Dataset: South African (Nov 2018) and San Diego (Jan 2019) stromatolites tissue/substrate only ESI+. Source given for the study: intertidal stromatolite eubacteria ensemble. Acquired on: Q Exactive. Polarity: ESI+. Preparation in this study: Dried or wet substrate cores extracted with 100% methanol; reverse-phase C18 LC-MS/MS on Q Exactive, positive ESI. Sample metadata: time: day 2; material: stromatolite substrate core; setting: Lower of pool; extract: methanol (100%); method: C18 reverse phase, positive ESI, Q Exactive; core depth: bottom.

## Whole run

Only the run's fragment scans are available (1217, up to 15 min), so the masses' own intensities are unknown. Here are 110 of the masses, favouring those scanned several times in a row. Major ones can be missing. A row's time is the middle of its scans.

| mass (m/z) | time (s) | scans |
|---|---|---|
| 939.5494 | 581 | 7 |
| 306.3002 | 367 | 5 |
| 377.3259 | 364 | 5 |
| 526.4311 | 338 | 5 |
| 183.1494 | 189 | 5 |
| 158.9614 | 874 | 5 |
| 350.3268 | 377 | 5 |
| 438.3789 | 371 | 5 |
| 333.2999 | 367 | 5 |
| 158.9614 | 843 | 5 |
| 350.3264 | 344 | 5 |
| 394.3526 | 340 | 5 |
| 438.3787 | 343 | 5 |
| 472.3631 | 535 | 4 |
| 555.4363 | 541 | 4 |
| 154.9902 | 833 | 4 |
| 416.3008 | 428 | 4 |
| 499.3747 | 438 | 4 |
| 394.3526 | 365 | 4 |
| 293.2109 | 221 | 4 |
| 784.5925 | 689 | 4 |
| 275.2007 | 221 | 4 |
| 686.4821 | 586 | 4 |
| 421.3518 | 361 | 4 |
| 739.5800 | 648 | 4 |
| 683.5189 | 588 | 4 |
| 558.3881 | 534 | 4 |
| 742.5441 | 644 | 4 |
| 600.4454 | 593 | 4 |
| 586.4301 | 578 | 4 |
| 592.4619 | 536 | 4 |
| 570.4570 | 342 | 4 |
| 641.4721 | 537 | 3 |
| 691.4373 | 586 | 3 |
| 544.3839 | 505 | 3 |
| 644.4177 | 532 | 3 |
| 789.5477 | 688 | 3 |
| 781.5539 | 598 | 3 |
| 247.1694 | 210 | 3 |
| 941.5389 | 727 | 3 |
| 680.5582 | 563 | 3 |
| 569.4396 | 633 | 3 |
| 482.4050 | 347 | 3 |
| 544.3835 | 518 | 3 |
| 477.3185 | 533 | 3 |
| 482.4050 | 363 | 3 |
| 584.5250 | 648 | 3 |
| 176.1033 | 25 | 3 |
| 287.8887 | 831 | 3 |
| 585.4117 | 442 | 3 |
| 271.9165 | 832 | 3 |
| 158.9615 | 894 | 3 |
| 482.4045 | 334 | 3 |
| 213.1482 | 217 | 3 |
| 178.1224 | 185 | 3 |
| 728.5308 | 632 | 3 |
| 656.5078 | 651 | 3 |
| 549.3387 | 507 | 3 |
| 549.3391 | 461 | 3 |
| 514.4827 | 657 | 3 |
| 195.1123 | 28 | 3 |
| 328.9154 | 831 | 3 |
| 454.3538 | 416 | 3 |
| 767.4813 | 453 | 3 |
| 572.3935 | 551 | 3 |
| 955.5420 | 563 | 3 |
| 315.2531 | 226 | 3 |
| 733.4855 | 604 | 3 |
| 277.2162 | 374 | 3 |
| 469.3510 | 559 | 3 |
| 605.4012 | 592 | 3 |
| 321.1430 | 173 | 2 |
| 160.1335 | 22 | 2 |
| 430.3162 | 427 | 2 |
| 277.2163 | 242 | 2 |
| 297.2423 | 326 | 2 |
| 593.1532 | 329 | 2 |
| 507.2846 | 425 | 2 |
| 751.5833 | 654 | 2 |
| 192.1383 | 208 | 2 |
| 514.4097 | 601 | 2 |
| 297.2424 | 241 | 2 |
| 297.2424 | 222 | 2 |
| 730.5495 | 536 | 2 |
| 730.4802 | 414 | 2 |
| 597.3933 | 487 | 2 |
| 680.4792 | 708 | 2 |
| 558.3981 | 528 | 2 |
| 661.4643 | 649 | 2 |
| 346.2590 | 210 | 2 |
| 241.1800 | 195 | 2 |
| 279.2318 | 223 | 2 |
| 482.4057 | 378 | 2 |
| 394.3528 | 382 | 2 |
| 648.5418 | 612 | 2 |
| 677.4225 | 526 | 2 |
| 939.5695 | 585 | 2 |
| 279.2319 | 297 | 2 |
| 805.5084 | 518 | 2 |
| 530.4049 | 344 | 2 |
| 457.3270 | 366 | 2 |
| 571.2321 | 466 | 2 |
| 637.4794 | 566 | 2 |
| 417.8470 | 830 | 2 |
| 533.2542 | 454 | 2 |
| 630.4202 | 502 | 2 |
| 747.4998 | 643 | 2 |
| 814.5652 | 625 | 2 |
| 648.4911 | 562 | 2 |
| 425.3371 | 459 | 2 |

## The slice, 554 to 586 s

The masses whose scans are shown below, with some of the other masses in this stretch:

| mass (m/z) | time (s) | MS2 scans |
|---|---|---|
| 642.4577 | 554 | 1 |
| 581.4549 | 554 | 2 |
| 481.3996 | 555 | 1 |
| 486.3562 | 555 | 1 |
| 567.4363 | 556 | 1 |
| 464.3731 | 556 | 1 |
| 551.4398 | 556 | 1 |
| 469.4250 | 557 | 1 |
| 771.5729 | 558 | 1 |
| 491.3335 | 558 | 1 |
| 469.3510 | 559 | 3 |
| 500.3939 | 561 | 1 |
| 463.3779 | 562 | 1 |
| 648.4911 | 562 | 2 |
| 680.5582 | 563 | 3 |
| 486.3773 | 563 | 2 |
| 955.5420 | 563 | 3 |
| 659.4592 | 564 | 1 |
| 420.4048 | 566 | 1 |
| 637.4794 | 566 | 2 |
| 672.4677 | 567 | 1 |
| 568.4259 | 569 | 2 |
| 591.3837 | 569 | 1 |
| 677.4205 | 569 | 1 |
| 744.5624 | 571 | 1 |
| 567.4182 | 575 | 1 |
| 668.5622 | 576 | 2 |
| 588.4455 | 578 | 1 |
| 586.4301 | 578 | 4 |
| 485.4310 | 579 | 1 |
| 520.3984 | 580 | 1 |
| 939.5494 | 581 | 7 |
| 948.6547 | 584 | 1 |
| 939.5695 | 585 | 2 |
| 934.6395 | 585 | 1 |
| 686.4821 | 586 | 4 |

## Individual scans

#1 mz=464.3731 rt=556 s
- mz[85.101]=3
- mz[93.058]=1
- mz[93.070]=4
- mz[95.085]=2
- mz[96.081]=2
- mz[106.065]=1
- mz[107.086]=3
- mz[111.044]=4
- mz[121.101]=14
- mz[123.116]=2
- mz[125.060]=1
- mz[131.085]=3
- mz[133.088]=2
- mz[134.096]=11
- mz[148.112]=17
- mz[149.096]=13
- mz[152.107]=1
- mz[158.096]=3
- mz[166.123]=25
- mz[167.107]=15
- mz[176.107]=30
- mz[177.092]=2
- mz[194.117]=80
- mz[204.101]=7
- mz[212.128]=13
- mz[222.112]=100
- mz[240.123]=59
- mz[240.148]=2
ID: Composition C28H50NO4+; not identified further.
Peak assignments:
- m/z 240.123 C12H18NO4+
- m/z 222.112 C12H16NO3+
- m/z 212.128 C11H18NO3+
- m/z 204.101 C12H14NO2+
- m/z 194.117 C11H16NO2+
- m/z 176.107 C11H14NO+
- m/z 167.107 C10H15O2+
- m/z 166.123 C10H16NO+
- m/z 149.096 C10H13O+
- m/z 148.112 C10H14N+
- m/z 134.096 C9H12N+
- m/z 121.101 C9H13+

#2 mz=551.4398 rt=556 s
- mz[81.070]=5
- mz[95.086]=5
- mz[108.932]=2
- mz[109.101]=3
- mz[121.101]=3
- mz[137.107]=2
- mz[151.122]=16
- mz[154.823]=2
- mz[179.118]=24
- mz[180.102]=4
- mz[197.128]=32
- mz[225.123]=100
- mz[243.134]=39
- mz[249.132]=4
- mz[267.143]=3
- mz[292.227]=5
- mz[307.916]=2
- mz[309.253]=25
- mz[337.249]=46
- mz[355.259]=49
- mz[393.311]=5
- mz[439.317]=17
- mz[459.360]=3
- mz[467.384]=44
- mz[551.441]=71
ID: Tentative composition C32H59N2O5+.
Peak assignments:
- m/z 551.441 precursor
- m/z 467.384 C27H51N2O4+ (loss of C5H8O)
- m/z 439.317 C24H43N2O5+
- m/z 393.311 C23H41N2O3+
- m/z 355.259 C19H35N2O4+
- m/z 337.249 C19H33N2O3+
- m/z 309.253 C18H33N2O2+
- m/z 292.227 C18H30NO2+
- m/z 243.134 C11H19N2O4+
- m/z 225.123 C11H17N2O3+
- m/z 197.128 C10H17N2O2+
- m/z 179.118 C10H15N2O+
- m/z 151.122 C9H15N2+
- m/z 95.086 C7H11+
- m/z 81.070 C6H9+

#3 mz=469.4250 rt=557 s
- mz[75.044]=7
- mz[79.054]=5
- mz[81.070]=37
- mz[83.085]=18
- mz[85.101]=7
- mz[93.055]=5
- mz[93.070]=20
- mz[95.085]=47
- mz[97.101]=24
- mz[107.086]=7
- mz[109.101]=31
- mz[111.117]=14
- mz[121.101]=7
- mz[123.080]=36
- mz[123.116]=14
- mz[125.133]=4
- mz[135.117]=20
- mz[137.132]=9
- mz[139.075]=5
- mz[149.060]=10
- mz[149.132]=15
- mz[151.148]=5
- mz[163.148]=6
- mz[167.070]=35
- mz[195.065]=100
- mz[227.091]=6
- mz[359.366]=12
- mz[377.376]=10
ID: Composition C29H57O4+; not identified further. Likely class: Glycerolipids.
Peak assignments:
- m/z 377.376 C26H49O+ (loss of C3H8O3)
- m/z 359.366 C26H47+
- m/z 163.148 C12H19+
- m/z 151.148 C11H19+
- m/z 149.132 C11H17+
- m/z 139.075 C8H11O2+
- m/z 137.132 C10H17+
- m/z 135.117 C10H15+
- m/z 123.116 C9H15+
- m/z 123.080 C8H11O+
- m/z 121.101 C9H13+
- m/z 111.117 C8H15+
- m/z 109.101 C8H13+
- m/z 107.086 C8H11+
- m/z 97.101 C7H13+
- m/z 95.085 C7H11+
- m/z 93.070 C7H9+
- m/z 93.055 C3H9O3+
- m/z 85.101 C6H13+
- m/z 83.085 C6H11+
- m/z 81.070 C6H9+
- m/z 79.054 C6H7+
- m/z 75.044 C3H7O2+

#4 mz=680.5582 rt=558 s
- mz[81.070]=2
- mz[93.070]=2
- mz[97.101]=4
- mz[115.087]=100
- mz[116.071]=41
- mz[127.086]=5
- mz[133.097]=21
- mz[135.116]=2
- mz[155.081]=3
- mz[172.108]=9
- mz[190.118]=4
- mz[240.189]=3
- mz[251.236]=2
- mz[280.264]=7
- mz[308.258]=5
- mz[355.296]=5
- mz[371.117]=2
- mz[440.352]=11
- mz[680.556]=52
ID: Tentative composition C39H74N3O6+.
Peak assignments:
- m/z 680.556 precursor
- m/z 355.296 C20H39N2O3+
- m/z 308.258 C19H34NO2+
- m/z 280.264 C18H34NO+
- m/z 190.118 C7H16N3O3+
- m/z 172.108 C7H14N3O2+
- m/z 133.097 C5H13N2O2+
- m/z 127.086 C6H11N2O+
- m/z 116.071 C5H10NO2+
- m/z 115.087 C5H11N2O+

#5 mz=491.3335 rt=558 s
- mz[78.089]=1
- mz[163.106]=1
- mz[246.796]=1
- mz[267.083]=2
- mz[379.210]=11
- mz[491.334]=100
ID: Tentative composition C27H48NaO6+.
Peak assignments:
- m/z 491.334 precursor
- m/z 379.210 C19H32NaO6+
- m/z 267.083 C11H16NaO6+

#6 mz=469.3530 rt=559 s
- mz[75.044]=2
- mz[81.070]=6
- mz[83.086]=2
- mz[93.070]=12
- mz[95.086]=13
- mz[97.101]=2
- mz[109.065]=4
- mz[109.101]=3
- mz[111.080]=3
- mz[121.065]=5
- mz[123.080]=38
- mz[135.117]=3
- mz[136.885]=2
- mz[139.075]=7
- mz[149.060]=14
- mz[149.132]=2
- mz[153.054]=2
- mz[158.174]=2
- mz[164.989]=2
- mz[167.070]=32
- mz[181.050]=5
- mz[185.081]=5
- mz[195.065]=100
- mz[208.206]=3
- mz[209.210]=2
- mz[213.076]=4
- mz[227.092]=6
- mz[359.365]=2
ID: Tentative composition C27H49O6+.
Peak assignments:
- m/z 195.065 C10H11O4+
- m/z 185.081 C9H13O4+
- m/z 181.050 C9H9O4+
- m/z 167.070 C9H11O3+
- m/z 149.060 C9H9O2+
- m/z 139.075 C8H11O2+
- m/z 123.080 C8H11O+
- m/z 121.065 C8H9O+
- m/z 109.065 C7H9O+
- m/z 95.086 C7H11+
- m/z 93.070 C7H9+
- m/z 81.070 C6H9+

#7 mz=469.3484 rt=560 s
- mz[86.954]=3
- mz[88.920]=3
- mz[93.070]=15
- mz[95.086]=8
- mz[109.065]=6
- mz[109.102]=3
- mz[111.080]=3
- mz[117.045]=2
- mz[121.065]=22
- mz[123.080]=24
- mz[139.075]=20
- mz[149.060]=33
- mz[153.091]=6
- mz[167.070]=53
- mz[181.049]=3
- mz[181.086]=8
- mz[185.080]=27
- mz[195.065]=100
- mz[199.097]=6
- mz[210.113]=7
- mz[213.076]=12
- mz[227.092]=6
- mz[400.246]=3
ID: Fragments with one fitting formula: 123.080 C8H11O+, 121.065 C8H9O+, 109.065 C7H9O+, 95.086 C7H11+, 93.070 C7H9+.

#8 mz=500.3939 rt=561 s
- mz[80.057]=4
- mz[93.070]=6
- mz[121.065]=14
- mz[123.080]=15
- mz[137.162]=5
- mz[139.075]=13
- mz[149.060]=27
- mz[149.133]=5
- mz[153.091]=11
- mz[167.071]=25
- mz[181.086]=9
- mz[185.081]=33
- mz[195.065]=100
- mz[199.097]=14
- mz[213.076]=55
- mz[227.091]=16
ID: Fragments with one fitting formula: 167.071 C9H11O3+, 123.080 C8H11O+, 121.065 C8H9O+, 93.070 C7H9+.

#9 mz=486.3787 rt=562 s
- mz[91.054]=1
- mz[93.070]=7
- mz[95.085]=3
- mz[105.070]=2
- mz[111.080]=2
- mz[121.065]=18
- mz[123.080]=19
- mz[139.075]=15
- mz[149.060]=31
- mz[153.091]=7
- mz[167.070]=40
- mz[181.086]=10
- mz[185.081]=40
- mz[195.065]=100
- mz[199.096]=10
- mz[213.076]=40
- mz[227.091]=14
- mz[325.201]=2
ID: Likely formula C27H48O6 ([M+NH4]+, ion C27H52NO6+).
Peak assignments:
- m/z 227.091 C11H15O5+
- m/z 213.076 C10H13O5+
- m/z 199.096 C10H15O4+
- m/z 195.065 C10H11O4+
- m/z 185.081 C9H13O4+
- m/z 181.086 C10H13O3+
- m/z 167.070 C9H11O3+
- m/z 153.091 C9H13O2+
- m/z 149.060 C9H9O2+
- m/z 139.075 C8H11O2+
- m/z 123.080 C8H11O+
- m/z 121.065 C8H9O+
- m/z 93.070 C7H9+

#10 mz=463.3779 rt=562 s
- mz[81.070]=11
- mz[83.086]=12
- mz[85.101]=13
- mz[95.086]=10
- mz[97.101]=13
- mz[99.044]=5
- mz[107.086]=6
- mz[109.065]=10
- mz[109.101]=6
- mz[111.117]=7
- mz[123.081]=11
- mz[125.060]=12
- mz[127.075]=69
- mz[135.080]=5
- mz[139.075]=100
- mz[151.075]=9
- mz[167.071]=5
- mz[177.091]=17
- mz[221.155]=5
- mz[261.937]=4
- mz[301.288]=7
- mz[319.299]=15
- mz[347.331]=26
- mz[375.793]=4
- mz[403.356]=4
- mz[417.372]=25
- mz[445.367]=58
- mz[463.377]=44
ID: Composition C29H51O4+; not identified further.
Peak assignments:
- m/z 463.377 precursor
- m/z 445.367 C29H49O3+ (loss of H2O)
- m/z 417.372 C28H49O2+ (loss of CH2O2)
- m/z 403.356 C27H47O2+ (loss of C2H4O2)
- m/z 347.331 C24H43O+
- m/z 319.299 C22H39O+
- m/z 301.288 C22H37+
- m/z 177.091 C11H13O2+
- m/z 167.071 C9H11O3+
- m/z 151.075 C9H11O2+
- m/z 139.075 C8H11O2+
- m/z 135.080 C9H11O+
- m/z 127.075 C7H11O2+
- m/z 125.060 C7H9O2+
- m/z 123.081 C8H11O+
- m/z 111.117 C8H15+
- m/z 109.101 C8H13+
- m/z 109.065 C7H9O+
- m/z 107.086 C8H11+
- m/z 99.044 C5H7O2+
- m/z 97.101 C7H13+
- m/z 95.086 C7H11+
- m/z 85.101 C6H13+
- m/z 83.086 C6H11+
- m/z 81.070 C6H9+

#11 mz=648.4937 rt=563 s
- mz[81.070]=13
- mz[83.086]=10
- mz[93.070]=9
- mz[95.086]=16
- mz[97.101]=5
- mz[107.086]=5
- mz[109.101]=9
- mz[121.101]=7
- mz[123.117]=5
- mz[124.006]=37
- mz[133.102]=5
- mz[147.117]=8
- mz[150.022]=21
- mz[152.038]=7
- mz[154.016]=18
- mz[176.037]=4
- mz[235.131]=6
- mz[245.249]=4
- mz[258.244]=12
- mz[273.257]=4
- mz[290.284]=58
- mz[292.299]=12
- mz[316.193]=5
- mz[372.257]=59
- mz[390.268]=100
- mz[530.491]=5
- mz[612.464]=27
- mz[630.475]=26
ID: Fragments with one fitting formula: 147.117 C11H15+, 123.117 C9H15+, 121.101 C9H13+, 109.101 C8H13+, 97.101 C7H13+, 95.086 C7H11+, 93.070 C7H9+, 83.086 C6H11+, 81.070 C6H9+.

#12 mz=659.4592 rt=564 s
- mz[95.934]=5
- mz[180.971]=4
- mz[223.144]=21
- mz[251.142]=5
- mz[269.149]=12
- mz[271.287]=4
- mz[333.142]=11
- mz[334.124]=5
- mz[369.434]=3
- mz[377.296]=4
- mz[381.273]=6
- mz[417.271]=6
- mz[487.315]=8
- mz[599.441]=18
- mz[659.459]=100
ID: Likely formula C36H64N2O7 ([M+Na]+, ion C36H64N2NaO7+).
Peak assignments:
- m/z 659.459 precursor
- m/z 487.315 C26H44N2NaO5+
- m/z 417.271 C22H38N2NaO4+
- m/z 381.273 C19H38N2NaO4+
- m/z 334.124 C15H21NNaO6+
- m/z 333.142 C15H22N2NaO5+
- m/z 269.149 C13H21N2O4+
- m/z 251.142 C16H20NaO+
- m/z 223.144 C12H19N2O2+

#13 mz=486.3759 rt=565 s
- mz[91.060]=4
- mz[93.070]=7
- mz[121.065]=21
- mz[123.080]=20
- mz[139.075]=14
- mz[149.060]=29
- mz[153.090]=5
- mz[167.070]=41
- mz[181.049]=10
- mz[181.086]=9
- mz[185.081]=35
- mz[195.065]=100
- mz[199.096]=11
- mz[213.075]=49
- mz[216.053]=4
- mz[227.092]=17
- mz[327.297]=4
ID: Tentative formulas, best first: C25H53NNaO6+, score 0.16. Fragments with one fitting formula: 121.065 C8H9O+, 93.070 C7H9+.

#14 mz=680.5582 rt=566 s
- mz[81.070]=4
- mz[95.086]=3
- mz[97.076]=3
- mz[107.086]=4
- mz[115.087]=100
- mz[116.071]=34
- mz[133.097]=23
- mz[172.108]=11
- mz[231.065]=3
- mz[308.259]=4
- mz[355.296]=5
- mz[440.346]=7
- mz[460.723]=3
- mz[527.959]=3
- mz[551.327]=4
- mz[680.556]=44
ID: Tentative composition C39H74N3O6+.
Peak assignments:
- m/z 680.556 precursor
- m/z 355.296 C20H39N2O3+
- m/z 308.259 C19H34NO2+
- m/z 172.108 C7H14N3O2+
- m/z 133.097 C5H13N2O2+
- m/z 116.071 C5H10NO2+
- m/z 115.087 C5H11N2O+

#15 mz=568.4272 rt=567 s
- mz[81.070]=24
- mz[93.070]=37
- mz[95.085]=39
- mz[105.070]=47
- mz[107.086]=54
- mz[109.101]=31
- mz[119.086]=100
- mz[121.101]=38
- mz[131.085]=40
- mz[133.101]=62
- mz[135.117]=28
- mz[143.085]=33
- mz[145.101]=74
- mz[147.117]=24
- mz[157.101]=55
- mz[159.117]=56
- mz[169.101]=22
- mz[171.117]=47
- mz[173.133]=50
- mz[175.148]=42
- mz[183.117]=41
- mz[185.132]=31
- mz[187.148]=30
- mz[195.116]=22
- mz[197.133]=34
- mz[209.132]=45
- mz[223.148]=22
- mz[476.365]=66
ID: Tentative formulas, best first: C36H59NO2P+, score 0.14. Fragments with one fitting formula: 173.133 C13H17+, 171.117 C13H15+, 169.101 C13H13+, 159.117 C12H15+, 157.101 C12H13+, 147.117 C11H15+, 145.101 C11H13+, 143.085 C11H11+, 135.117 C10H15+, 133.101 C10H13+, 131.085 C10H11+, 121.101 C9H13+, 119.086 C9H11+, 109.101 C8H13+, 107.086 C8H11+, 105.070 C8H9+, 95.085 C7H11+, 93.070 C7H9+, 81.070 C6H9+.

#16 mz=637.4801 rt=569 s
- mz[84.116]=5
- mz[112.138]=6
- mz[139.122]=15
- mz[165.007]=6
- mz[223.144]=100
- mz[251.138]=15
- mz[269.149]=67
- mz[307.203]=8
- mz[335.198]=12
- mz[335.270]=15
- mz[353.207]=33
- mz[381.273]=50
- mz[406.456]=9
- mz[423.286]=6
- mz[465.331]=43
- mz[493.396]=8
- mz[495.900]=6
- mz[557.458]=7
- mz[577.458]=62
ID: Comes out with scan 12, and the two masses fit one molecule, C36H64N2O7, as [M+Na]+ there and [M+H]+ here. So this ion is probably C36H65N2O7+.
Peak assignments:
- m/z 577.458 C34H61N2O5+ (loss of C2H4O2)
- m/z 465.331 C26H45N2O5+
- m/z 423.286 C23H39N2O5+
- m/z 381.273 C21H37N2O4+
- m/z 353.207 C18H29N2O5+
- m/z 335.270 C20H35N2O2+
- m/z 335.198 C18H27N2O4+
- m/z 269.149 C13H21N2O4+
- m/z 251.138 C13H19N2O3+
- m/z 223.144 C12H19N2O2+
- m/z 139.122 C8H15N2+

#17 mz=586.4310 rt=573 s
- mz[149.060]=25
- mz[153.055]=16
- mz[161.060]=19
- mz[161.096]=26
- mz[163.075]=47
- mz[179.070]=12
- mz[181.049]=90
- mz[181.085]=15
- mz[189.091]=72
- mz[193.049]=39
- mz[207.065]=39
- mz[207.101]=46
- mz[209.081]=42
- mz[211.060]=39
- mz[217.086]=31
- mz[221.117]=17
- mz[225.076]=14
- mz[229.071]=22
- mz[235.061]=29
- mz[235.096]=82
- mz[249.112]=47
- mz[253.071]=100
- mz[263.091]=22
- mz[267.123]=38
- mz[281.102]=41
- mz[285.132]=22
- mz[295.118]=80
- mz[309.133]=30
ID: Fragments with one fitting formula: 153.055 C8H9O3+.

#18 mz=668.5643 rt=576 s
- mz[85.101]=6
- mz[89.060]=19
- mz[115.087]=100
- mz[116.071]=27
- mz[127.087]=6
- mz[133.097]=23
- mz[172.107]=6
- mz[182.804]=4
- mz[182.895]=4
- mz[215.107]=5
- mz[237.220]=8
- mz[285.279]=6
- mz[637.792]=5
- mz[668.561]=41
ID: Tentative composition C39H75N2O6+. The selected precursor is its M+1 isotope peak.

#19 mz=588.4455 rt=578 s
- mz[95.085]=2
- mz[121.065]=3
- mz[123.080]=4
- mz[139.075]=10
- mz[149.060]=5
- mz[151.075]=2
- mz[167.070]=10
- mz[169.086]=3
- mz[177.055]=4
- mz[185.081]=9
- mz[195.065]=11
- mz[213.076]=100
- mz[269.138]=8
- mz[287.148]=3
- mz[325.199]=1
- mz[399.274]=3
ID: Likely formula C32H58O8 ([M+NH4]+, ion C32H62NO8+). Likely class: Carboxylic acids and derivatives.
Peak assignments:
- m/z 269.138 C14H21O5+
- m/z 213.076 C10H13O5+
- m/z 195.065 C10H11O4+
- m/z 185.081 C9H13O4+
- m/z 177.055 C10H9O3+
- m/z 167.070 C9H11O3+
- m/z 149.060 C9H9O2+
- m/z 139.075 C8H11O2+
Ranked candidates for C32H58O8 [M+NH4]+:
- 27% tris(2-ethylhexyl) 2-acetyloxypropane-1,2,3-tricarboxylate, CCCCC(CC)COC(=O)CC(CC(=O)OCC(CC)CCCC)(OC(C)=O)C(=O)OCC(CC)CCCC
- 73% not listed

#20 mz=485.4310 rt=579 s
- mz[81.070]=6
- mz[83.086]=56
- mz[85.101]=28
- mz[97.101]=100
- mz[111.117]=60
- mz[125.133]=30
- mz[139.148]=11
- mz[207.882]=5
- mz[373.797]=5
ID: Fragments with one fitting formula: 139.148 C10H19+, 125.133 C9H17+, 111.117 C8H15+, 97.101 C7H13+, 85.101 C6H13+, 83.086 C6H11+, 81.070 C6H9+.

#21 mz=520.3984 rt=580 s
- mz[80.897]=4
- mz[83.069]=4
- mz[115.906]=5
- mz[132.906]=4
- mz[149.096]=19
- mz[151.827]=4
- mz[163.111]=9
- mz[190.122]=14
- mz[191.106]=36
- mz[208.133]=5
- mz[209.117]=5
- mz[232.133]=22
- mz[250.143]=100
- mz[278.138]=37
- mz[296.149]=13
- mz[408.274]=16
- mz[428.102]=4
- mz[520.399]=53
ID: Tentative composition C31H54NO5+.
Peak assignments:
- m/z 520.399 precursor
- m/z 408.274 C23H38NO5+
- m/z 296.149 C15H22NO5+
- m/z 278.138 C15H20NO4+
- m/z 250.143 C14H20NO3+
- m/z 232.133 C14H18NO2+
- m/z 209.117 C12H17O3+
- m/z 208.133 C12H18NO2+
- m/z 191.106 C12H15O2+
- m/z 190.122 C12H16NO+
- m/z 163.111 C11H15O+
- m/z 149.096 C10H13O+

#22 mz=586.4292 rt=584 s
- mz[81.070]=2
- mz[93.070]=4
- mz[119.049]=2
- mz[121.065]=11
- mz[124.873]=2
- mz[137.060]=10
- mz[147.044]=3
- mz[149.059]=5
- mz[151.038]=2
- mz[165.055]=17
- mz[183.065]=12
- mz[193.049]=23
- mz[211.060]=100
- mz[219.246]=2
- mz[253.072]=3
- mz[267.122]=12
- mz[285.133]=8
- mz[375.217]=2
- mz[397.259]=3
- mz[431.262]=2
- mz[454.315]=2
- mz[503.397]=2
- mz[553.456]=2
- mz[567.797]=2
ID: Tentative composition C32H60NO8+.
Peak assignments:
- m/z 285.133 C14H21O6+
- m/z 267.122 C14H19O5+
- m/z 211.060 C10H11O5+
- m/z 193.049 C10H9O4+
- m/z 183.065 C9H11O4+
- m/z 165.055 C9H9O3+
- m/z 149.059 C9H9O2+
- m/z 137.060 C8H9O2+
- m/z 121.065 C8H9O+
- m/z 93.070 C7H9+

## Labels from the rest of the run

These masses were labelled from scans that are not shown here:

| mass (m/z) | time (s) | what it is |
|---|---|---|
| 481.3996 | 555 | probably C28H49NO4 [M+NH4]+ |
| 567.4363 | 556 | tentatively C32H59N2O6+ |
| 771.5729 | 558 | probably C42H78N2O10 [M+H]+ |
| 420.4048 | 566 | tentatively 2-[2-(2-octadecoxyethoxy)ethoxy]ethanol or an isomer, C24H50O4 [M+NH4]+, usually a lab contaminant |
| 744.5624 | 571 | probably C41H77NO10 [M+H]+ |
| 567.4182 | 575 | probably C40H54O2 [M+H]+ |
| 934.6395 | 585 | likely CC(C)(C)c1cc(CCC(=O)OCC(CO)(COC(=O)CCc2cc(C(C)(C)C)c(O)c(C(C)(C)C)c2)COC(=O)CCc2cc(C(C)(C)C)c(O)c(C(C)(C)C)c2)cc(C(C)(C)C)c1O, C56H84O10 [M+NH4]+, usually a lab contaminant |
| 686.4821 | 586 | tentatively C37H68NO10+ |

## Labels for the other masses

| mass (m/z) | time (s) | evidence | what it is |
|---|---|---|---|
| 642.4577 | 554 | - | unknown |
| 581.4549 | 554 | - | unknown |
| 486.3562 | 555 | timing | probably [M+Na]+ of the molecule that gives 481.3996 (C28H49NO4) |
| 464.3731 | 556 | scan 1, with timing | probably [M+H]+ of the molecule that gives 481.3996 (C28H49NO4) |
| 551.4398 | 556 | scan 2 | tentatively C32H59N2O5+ |
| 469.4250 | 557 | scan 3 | C29H57O4+ |
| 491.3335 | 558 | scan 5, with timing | probably [M+Na]+ of the molecule that gives 486.3773 (C27H48O6) |
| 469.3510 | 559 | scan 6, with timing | probably [M+H]+ of the molecule that gives 486.3773 (C27H48O6) |
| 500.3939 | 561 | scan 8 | unknown |
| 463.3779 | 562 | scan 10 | C29H51O4+ |
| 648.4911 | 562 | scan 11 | unknown |
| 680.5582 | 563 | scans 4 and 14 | tentatively C39H74N3O6+ |
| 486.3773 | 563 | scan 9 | probably C27H48O6 [M+NH4]+ |
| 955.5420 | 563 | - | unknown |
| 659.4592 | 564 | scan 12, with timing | probably [M+Na]+ of the molecule that gives 637.4794 (C36H64N2O7) |
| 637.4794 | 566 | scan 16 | probably C36H64N2O7 [M+H]+ |
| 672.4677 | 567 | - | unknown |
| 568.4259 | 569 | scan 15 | unknown |
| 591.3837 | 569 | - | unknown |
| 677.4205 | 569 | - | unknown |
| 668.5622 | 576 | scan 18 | perhaps an isotope peak of C39H75N2O6+ |
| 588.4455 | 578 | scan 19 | probably C32H58O8 [M+NH4]+ |
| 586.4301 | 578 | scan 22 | tentatively C32H60NO8+ |
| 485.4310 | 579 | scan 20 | unknown |
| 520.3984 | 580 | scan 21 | tentatively C31H54NO5+ |
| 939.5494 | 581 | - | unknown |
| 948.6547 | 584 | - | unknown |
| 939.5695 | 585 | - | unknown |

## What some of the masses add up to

- At 555 s, 3 masses probably come from one molecule, C28H49NO4: 481.3996 [M+NH4]+, 464.3731 [M+H]+ and 486.3562 [M+Na]+.
- At 563 s, 3 masses probably come from one molecule, C27H48O6: 486.3773 [M+NH4]+, 469.3510 [M+H]+ and 491.3335 [M+Na]+.
- At 566 s, 2 masses probably come from one molecule, C36H64N2O7: 637.4794 [M+H]+ and 659.4592 [M+Na]+.